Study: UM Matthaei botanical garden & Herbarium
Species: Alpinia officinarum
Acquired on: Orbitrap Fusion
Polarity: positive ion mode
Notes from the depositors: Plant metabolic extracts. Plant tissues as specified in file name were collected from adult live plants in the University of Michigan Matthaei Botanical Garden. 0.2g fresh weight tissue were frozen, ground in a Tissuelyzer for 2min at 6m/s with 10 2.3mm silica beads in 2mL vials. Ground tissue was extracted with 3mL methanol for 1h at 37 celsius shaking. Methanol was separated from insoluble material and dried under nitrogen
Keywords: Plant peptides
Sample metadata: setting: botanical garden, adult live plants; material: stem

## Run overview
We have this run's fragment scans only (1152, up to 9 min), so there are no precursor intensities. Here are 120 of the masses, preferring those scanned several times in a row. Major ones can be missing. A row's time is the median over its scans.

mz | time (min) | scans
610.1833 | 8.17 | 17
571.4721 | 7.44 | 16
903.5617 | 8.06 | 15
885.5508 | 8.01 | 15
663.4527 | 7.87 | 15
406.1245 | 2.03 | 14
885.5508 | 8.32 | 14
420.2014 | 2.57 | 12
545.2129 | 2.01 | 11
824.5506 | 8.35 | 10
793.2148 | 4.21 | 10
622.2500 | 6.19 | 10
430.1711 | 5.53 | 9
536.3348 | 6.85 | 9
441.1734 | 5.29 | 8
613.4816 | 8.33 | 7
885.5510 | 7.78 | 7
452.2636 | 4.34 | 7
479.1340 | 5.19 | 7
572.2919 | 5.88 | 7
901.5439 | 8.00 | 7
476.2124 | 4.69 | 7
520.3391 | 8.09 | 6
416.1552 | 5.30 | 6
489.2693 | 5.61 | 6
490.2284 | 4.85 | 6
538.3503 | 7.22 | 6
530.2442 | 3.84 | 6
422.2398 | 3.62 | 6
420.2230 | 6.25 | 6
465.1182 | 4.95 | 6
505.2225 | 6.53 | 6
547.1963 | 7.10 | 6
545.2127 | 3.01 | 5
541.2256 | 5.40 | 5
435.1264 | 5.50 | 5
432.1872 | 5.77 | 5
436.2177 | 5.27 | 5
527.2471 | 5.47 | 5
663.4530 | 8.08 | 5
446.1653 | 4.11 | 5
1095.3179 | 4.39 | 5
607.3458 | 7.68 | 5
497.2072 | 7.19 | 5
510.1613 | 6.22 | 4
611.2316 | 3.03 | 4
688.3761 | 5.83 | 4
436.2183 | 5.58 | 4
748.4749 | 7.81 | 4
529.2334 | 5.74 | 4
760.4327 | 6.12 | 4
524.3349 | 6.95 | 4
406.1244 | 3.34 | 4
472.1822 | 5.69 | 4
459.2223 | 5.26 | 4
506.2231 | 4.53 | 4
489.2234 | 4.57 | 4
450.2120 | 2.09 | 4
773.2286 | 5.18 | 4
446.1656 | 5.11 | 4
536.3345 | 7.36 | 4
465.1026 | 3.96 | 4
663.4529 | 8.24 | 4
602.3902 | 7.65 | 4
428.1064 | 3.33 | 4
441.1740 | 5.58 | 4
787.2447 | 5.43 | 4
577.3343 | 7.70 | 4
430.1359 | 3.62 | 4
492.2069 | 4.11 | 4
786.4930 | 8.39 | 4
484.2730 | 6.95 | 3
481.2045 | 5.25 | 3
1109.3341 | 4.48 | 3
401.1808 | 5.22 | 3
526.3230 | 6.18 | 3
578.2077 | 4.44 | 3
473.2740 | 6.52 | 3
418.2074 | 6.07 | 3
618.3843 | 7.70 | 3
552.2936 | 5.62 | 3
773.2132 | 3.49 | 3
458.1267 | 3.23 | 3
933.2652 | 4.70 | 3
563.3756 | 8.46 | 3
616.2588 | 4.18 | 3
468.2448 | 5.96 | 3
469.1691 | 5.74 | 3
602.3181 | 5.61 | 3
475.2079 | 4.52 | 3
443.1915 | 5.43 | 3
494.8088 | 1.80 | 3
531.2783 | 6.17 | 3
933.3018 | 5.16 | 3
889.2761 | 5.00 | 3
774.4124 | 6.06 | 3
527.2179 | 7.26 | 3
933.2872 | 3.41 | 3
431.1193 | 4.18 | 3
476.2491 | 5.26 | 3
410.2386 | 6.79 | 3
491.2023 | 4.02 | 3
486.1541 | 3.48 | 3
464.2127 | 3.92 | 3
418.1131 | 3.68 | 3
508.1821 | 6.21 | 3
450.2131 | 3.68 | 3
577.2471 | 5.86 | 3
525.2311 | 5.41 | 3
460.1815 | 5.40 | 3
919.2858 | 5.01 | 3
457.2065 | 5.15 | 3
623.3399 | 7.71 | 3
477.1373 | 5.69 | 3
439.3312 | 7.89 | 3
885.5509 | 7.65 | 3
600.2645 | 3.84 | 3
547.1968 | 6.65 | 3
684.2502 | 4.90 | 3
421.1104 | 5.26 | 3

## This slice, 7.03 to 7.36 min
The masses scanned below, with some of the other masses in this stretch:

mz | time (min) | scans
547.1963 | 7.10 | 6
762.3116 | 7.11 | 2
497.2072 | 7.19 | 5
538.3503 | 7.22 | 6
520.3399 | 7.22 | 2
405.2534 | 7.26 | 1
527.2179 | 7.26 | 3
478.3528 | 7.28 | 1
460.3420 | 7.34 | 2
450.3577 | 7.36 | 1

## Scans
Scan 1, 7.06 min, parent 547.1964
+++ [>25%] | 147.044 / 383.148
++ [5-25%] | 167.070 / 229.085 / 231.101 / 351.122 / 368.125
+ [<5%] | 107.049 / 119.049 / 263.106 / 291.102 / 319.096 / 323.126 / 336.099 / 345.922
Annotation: C31H31O9+; most likely C31H30O9 as [M+H]+. No structure assigned. Estimated probability 0.73.
Peak formulas, by exact mass:
  147.044 C9H7O2+
  167.070 C9H11O3+
  229.085 C14H13O3+
  231.101 C14H15O3+
  351.122 C21H19O5+
  383.148 C22H23O6+

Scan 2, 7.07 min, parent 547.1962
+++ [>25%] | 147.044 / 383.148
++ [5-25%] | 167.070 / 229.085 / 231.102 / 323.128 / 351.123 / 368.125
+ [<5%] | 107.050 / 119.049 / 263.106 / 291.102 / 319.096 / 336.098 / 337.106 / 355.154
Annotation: C31H31O9+; most likely C31H30O9 as [M+H]+. No structure assigned. Estimated probability 0.73.
Peak formulas, by exact mass:
  107.050 C7H7O+
  147.044 C9H7O2+
  167.070 C9H11O3+
  229.085 C14H13O3+
  231.102 C14H15O3+
  291.102 C19H15O3+
  319.096 C20H15O4+
  323.128 C20H19O4+
  351.123 C21H19O5+
  383.148 C22H23O6+

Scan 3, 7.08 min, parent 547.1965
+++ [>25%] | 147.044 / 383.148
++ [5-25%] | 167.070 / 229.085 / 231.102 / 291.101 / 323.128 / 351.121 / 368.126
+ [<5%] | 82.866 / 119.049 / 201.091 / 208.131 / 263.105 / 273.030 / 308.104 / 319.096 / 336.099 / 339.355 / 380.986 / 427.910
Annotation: C31H31O9+; most likely C31H30O9 as [M+H]+. No structure assigned. Estimated probability 0.73.
Peak formulas, by exact mass:
  147.044 C9H7O2+
  167.070 C9H11O3+
  229.085 C14H13O3+
  231.102 C14H15O3+
  291.101 C19H15O3+
  323.128 C20H19O4+
  383.148 C22H23O6+

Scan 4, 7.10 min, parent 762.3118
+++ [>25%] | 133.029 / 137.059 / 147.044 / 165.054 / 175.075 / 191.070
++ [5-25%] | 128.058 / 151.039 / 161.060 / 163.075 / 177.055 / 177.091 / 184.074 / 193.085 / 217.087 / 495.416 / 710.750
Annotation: Best ion formula, uncertain: C41H48NO13+. Estimated probability 0.51.
Peak formulas, by exact mass:
  133.029 C8H5O2+
  137.059 C8H9O2+
  147.044 C9H7O2+
  151.039 C8H7O3+
  161.060 C10H9O2+
  163.075 C10H11O2+
  165.054 C9H9O3+
  175.075 C11H11O2+
  177.055 C10H9O3+
  177.091 C11H13O2+
  191.070 C11H11O3+
  193.085 C11H13O3+
  217.087 C13H13O3+

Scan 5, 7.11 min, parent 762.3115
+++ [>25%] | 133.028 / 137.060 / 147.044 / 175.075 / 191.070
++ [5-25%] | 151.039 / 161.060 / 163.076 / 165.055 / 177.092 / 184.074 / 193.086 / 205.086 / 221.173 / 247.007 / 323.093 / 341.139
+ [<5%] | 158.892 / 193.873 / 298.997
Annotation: Best ion formula, uncertain: C41H48NO13+. Estimated probability 0.51.
Peak formulas, by exact mass:
  133.028 C8H5O2+
  137.060 C8H9O2+
  147.044 C9H7O2+
  151.039 C8H7O3+
  161.060 C10H9O2+
  163.076 C10H11O2+
  165.055 C9H9O3+
  175.075 C11H11O2+
  177.092 C11H13O2+
  191.070 C11H11O3+
  193.086 C11H13O3+
  205.086 C12H13O3+
  341.139 C20H21O5+

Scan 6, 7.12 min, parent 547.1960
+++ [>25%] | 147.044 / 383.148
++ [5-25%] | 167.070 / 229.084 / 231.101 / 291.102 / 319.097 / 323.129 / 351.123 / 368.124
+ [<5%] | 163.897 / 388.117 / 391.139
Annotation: Composition C31H31O9+; not identified further. Estimated probability 0.92.
Peak formulas, by exact mass:
  147.044 C9H7O2+
  167.070 C9H11O3+
  231.101 C14H15O3+
  291.102 C19H15O3+
  319.097 C20H15O4+
  323.129 C20H19O4+
  351.123 C21H19O5+
  383.148 C22H23O6+
  391.139 C20H23O8+

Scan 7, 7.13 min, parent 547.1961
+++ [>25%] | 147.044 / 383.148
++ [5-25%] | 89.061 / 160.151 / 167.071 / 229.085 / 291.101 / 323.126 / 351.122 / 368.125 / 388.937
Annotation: C31H31O9+; most likely C31H30O9 as [M+H]+. No structure assigned. Estimated probability 0.71.
Peak formulas, by exact mass:
  147.044 C9H7O2+
  167.071 C9H11O3+
  229.085 C14H13O3+
  291.101 C19H15O3+
  351.122 C21H19O5+
  383.148 C22H23O6+

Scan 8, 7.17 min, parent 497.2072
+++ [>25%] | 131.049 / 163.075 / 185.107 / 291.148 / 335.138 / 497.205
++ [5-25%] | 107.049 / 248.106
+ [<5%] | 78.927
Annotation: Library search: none. Formula candidates: C30H29N2O5+ 0.16. Low-mass fragments fit 107.049 C7H7O+.

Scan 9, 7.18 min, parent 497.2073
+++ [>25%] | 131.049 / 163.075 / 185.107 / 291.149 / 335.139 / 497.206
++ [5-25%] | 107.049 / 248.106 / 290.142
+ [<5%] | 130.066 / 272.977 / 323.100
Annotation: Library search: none. Formula candidates: C30H29N2O5+ 0.16. Low-mass fragments fit 107.049 C7H7O+.

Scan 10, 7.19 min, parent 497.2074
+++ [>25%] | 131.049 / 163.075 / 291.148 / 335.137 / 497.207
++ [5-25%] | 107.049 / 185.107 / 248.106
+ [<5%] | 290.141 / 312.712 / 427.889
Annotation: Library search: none. Formula candidates: C27H30FN2O6+ 0.29. Low-mass fragments fit 107.049 C7H7O+.

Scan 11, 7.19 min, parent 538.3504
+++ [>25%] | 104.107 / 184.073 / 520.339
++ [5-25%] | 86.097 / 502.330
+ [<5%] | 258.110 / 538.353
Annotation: [M+H]+ of LPC 18:1;O, C26H52NO8P. Estimated probability 0.90.
Peak formulas, by exact mass:
  86.097 C5H12N+
  104.107 C5H14NO+
  184.073 C5H15NO4P+
  502.330 C26H49NO6P+
  520.339 C26H51NO7P+
  538.353 precursor

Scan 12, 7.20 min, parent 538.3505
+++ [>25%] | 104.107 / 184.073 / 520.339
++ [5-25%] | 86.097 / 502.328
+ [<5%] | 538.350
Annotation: [M+H]+ of LPC 18:1;O, C26H52NO8P. Estimated probability 0.91.
Peak formulas, by exact mass:
  86.097 C5H12N+
  104.107 C5H14NO+
  184.073 C5H15NO4P+
  502.328 C26H49NO6P+
  520.339 C26H51NO7P+
  538.350 precursor

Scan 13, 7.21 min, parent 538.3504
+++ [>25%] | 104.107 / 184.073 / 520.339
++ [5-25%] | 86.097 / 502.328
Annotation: [M+H]+ of LPC 18:1;O, C26H52NO8P. Estimated probability 0.91.
Peak formulas, by exact mass:
  86.097 C5H12N+
  104.107 C5H14NO+
  184.073 C5H15NO4P+
  502.328 C26H49NO6P+
  520.339 C26H51NO7P+

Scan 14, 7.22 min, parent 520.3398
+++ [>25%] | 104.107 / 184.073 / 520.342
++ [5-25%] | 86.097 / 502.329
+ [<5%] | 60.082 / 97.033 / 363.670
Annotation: Appears at about the same time as scan 11, and together they fit one molecule, C26H52NO8P, as [M+H]+ there and [M+H-H2O]+ here. Going by this scan only: Lipid: LPC 18:2 (C26H50NO7P, [M+H]+). Double-bond position and branching are not determined.
Peak formulas, by exact mass:
  86.097 C5H12N+
  104.107 C5H14NO+
  184.073 C5H15NO4P+
  502.329 C26H49NO6P+
  520.342 precursor

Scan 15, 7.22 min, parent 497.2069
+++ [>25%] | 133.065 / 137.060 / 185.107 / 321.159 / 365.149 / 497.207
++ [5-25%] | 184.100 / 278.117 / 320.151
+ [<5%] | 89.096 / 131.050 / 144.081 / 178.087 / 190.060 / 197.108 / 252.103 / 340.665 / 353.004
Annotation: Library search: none. Formula candidates: C30H29N2O5+ 0.53; C27H30FN2O6+ 0.16. The first would be C30H28N2O5 as [M+H]+. Assuming C30H29N2O5+: fragment formulas: 365.149 C21H21N2O4+, 321.159 C20H21N2O2+, 278.117 C18H16NO2+, 197.108 C13H13N2+, 185.107 C12H13N2+, 178.087 C10H12NO2+, 137.060 C8H9O2+, 133.065 C9H9O+, 131.050 C9H7O+.

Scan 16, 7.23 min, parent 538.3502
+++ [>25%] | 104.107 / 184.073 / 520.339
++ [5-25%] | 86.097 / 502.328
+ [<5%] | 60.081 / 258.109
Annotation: [M+H]+ of LPC 18:1;O, C26H52NO8P. Estimated probability 0.91.
Peak formulas, by exact mass:
  86.097 C5H12N+
  104.107 C5H14NO+
  184.073 C5H15NO4P+
  502.328 C26H49NO6P+
  520.339 C26H51NO7P+

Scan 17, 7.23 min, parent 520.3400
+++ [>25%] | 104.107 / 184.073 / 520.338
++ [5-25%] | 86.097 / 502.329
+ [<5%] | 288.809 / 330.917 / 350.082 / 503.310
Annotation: Appears at about the same time as scan 11, and together they fit one molecule, C26H52NO8P, as [M+H]+ there and [M+H-H2O]+ here. Without that clue: lysophosphatidylcholine; LPC 18:2; C26H50NO7P; [M+H]+. Double-bond position and branching are not determined.
Peak formulas, by exact mass:
  86.097 C5H12N+
  104.107 C5H14NO+
  184.073 C5H15NO4P+
  502.329 C26H49NO6P+
  520.338 precursor

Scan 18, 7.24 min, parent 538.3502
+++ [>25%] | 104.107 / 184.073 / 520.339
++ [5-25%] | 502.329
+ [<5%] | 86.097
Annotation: [M+H]+ of LPC 18:1;O, C26H52NO8P. Estimated probability 0.90.
Peak formulas, by exact mass:
  86.097 C5H12N+
  104.107 C5H14NO+
  184.073 C5H15NO4P+
  502.329 C26H49NO6P+
  520.339 C26H51NO7P+

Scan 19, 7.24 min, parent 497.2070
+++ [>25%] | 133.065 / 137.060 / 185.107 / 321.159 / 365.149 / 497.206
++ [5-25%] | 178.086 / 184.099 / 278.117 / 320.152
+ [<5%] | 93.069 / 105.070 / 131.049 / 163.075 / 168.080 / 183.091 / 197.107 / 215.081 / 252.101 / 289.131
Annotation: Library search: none. Formula candidates: C30H29N2O5+ 0.38.

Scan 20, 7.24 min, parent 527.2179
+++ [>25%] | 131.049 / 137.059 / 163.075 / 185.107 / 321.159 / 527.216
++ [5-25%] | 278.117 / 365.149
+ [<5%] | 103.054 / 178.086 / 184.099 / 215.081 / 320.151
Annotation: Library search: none. Formula candidates: C31H31N2O6+ 0.17.

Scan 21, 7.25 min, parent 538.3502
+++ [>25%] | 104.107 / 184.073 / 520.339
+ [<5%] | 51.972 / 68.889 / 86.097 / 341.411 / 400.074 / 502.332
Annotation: Likely the lipid LPC 18:1;O (C26H52NO8P, [M+H]+). Estimated probability 0.90.
Peak formulas, by exact mass:
  104.107 C5H14NO+
  184.073 C5H15NO4P+
  520.339 C26H51NO7P+

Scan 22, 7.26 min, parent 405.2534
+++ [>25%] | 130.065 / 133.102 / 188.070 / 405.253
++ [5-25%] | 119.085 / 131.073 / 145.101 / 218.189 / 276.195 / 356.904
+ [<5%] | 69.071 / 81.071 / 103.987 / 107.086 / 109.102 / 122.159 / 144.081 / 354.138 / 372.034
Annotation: C26H33N2O2+; most likely C26H32N2O2 as [M+H]+. No structure assigned. Estimated probability 0.72.
Peak formulas, by exact mass:
  69.071 C5H9+
  107.086 C8H11+
  109.102 C8H13+
  119.085 C9H11+
  130.065 C9H8N+
  131.073 C9H9N+•
  133.102 C10H13+
  144.081 C10H10N+
  145.101 C11H13+
  188.070 C11H10NO2+
  276.195 C17H26NO2+
  405.253 precursor

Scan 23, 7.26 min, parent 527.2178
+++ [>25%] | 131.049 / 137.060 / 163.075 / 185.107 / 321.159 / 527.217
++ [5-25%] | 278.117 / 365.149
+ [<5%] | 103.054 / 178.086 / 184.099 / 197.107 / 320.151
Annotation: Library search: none. Formula candidates: C31H31N2O6+ 0.14.

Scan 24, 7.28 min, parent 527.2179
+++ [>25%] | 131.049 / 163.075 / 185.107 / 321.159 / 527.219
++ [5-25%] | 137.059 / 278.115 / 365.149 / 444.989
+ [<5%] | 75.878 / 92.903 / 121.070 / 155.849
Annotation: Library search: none. Formula candidates: C31H31N2O6+ 0.12.

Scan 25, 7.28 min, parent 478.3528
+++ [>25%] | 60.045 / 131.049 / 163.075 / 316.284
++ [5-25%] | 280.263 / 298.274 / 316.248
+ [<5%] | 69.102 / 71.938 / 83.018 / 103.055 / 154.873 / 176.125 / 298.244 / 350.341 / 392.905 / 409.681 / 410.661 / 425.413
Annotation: Best ion formula, uncertain: C28H48NO5+. Estimated probability 0.81.
Peak formulas, by exact mass:
  60.045 C2H6NO+
  103.055 C8H7+
  131.049 C9H7O+
  163.075 C10H11O2+
  280.263 C18H34NO+
  298.274 C18H36NO2+
  316.248 C17H34NO4+
  316.284 C18H38NO3+

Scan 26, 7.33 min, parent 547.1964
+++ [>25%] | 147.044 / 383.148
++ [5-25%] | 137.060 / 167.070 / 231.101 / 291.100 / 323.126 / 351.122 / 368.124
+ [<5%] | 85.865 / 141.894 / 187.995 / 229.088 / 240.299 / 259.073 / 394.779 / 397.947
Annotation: C31H31O9+; most likely C31H30O9 as [M+H]+. No structure assigned. Estimated probability 0.71.
Peak formulas, by exact mass:
  137.060 C8H9O2+
  147.044 C9H7O2+
  167.070 C9H11O3+
  231.101 C14H15O3+
  351.122 C21H19O5+
  383.148 C22H23O6+

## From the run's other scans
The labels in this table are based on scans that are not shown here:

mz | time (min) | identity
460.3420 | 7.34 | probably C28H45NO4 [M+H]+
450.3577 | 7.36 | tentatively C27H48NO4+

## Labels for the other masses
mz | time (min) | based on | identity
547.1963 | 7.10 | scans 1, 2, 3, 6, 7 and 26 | probably C31H30O9 [M+H]+
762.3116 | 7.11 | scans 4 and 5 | tentatively C41H48NO13+
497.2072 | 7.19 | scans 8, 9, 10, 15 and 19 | unknown
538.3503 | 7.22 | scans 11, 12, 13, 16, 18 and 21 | LPC 18:1;O, C26H52NO8P [M+H]+
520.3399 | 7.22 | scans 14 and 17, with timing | LPC 18:2, C26H50NO7P [M+H]+, though it may just be [M+H-H2O]+ of the molecule that gives 538.3503 (LPC 18:1;O)
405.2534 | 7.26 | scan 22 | probably C26H32N2O2 [M+H]+
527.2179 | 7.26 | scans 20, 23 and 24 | unknown
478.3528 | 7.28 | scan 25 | tentatively C28H48NO5+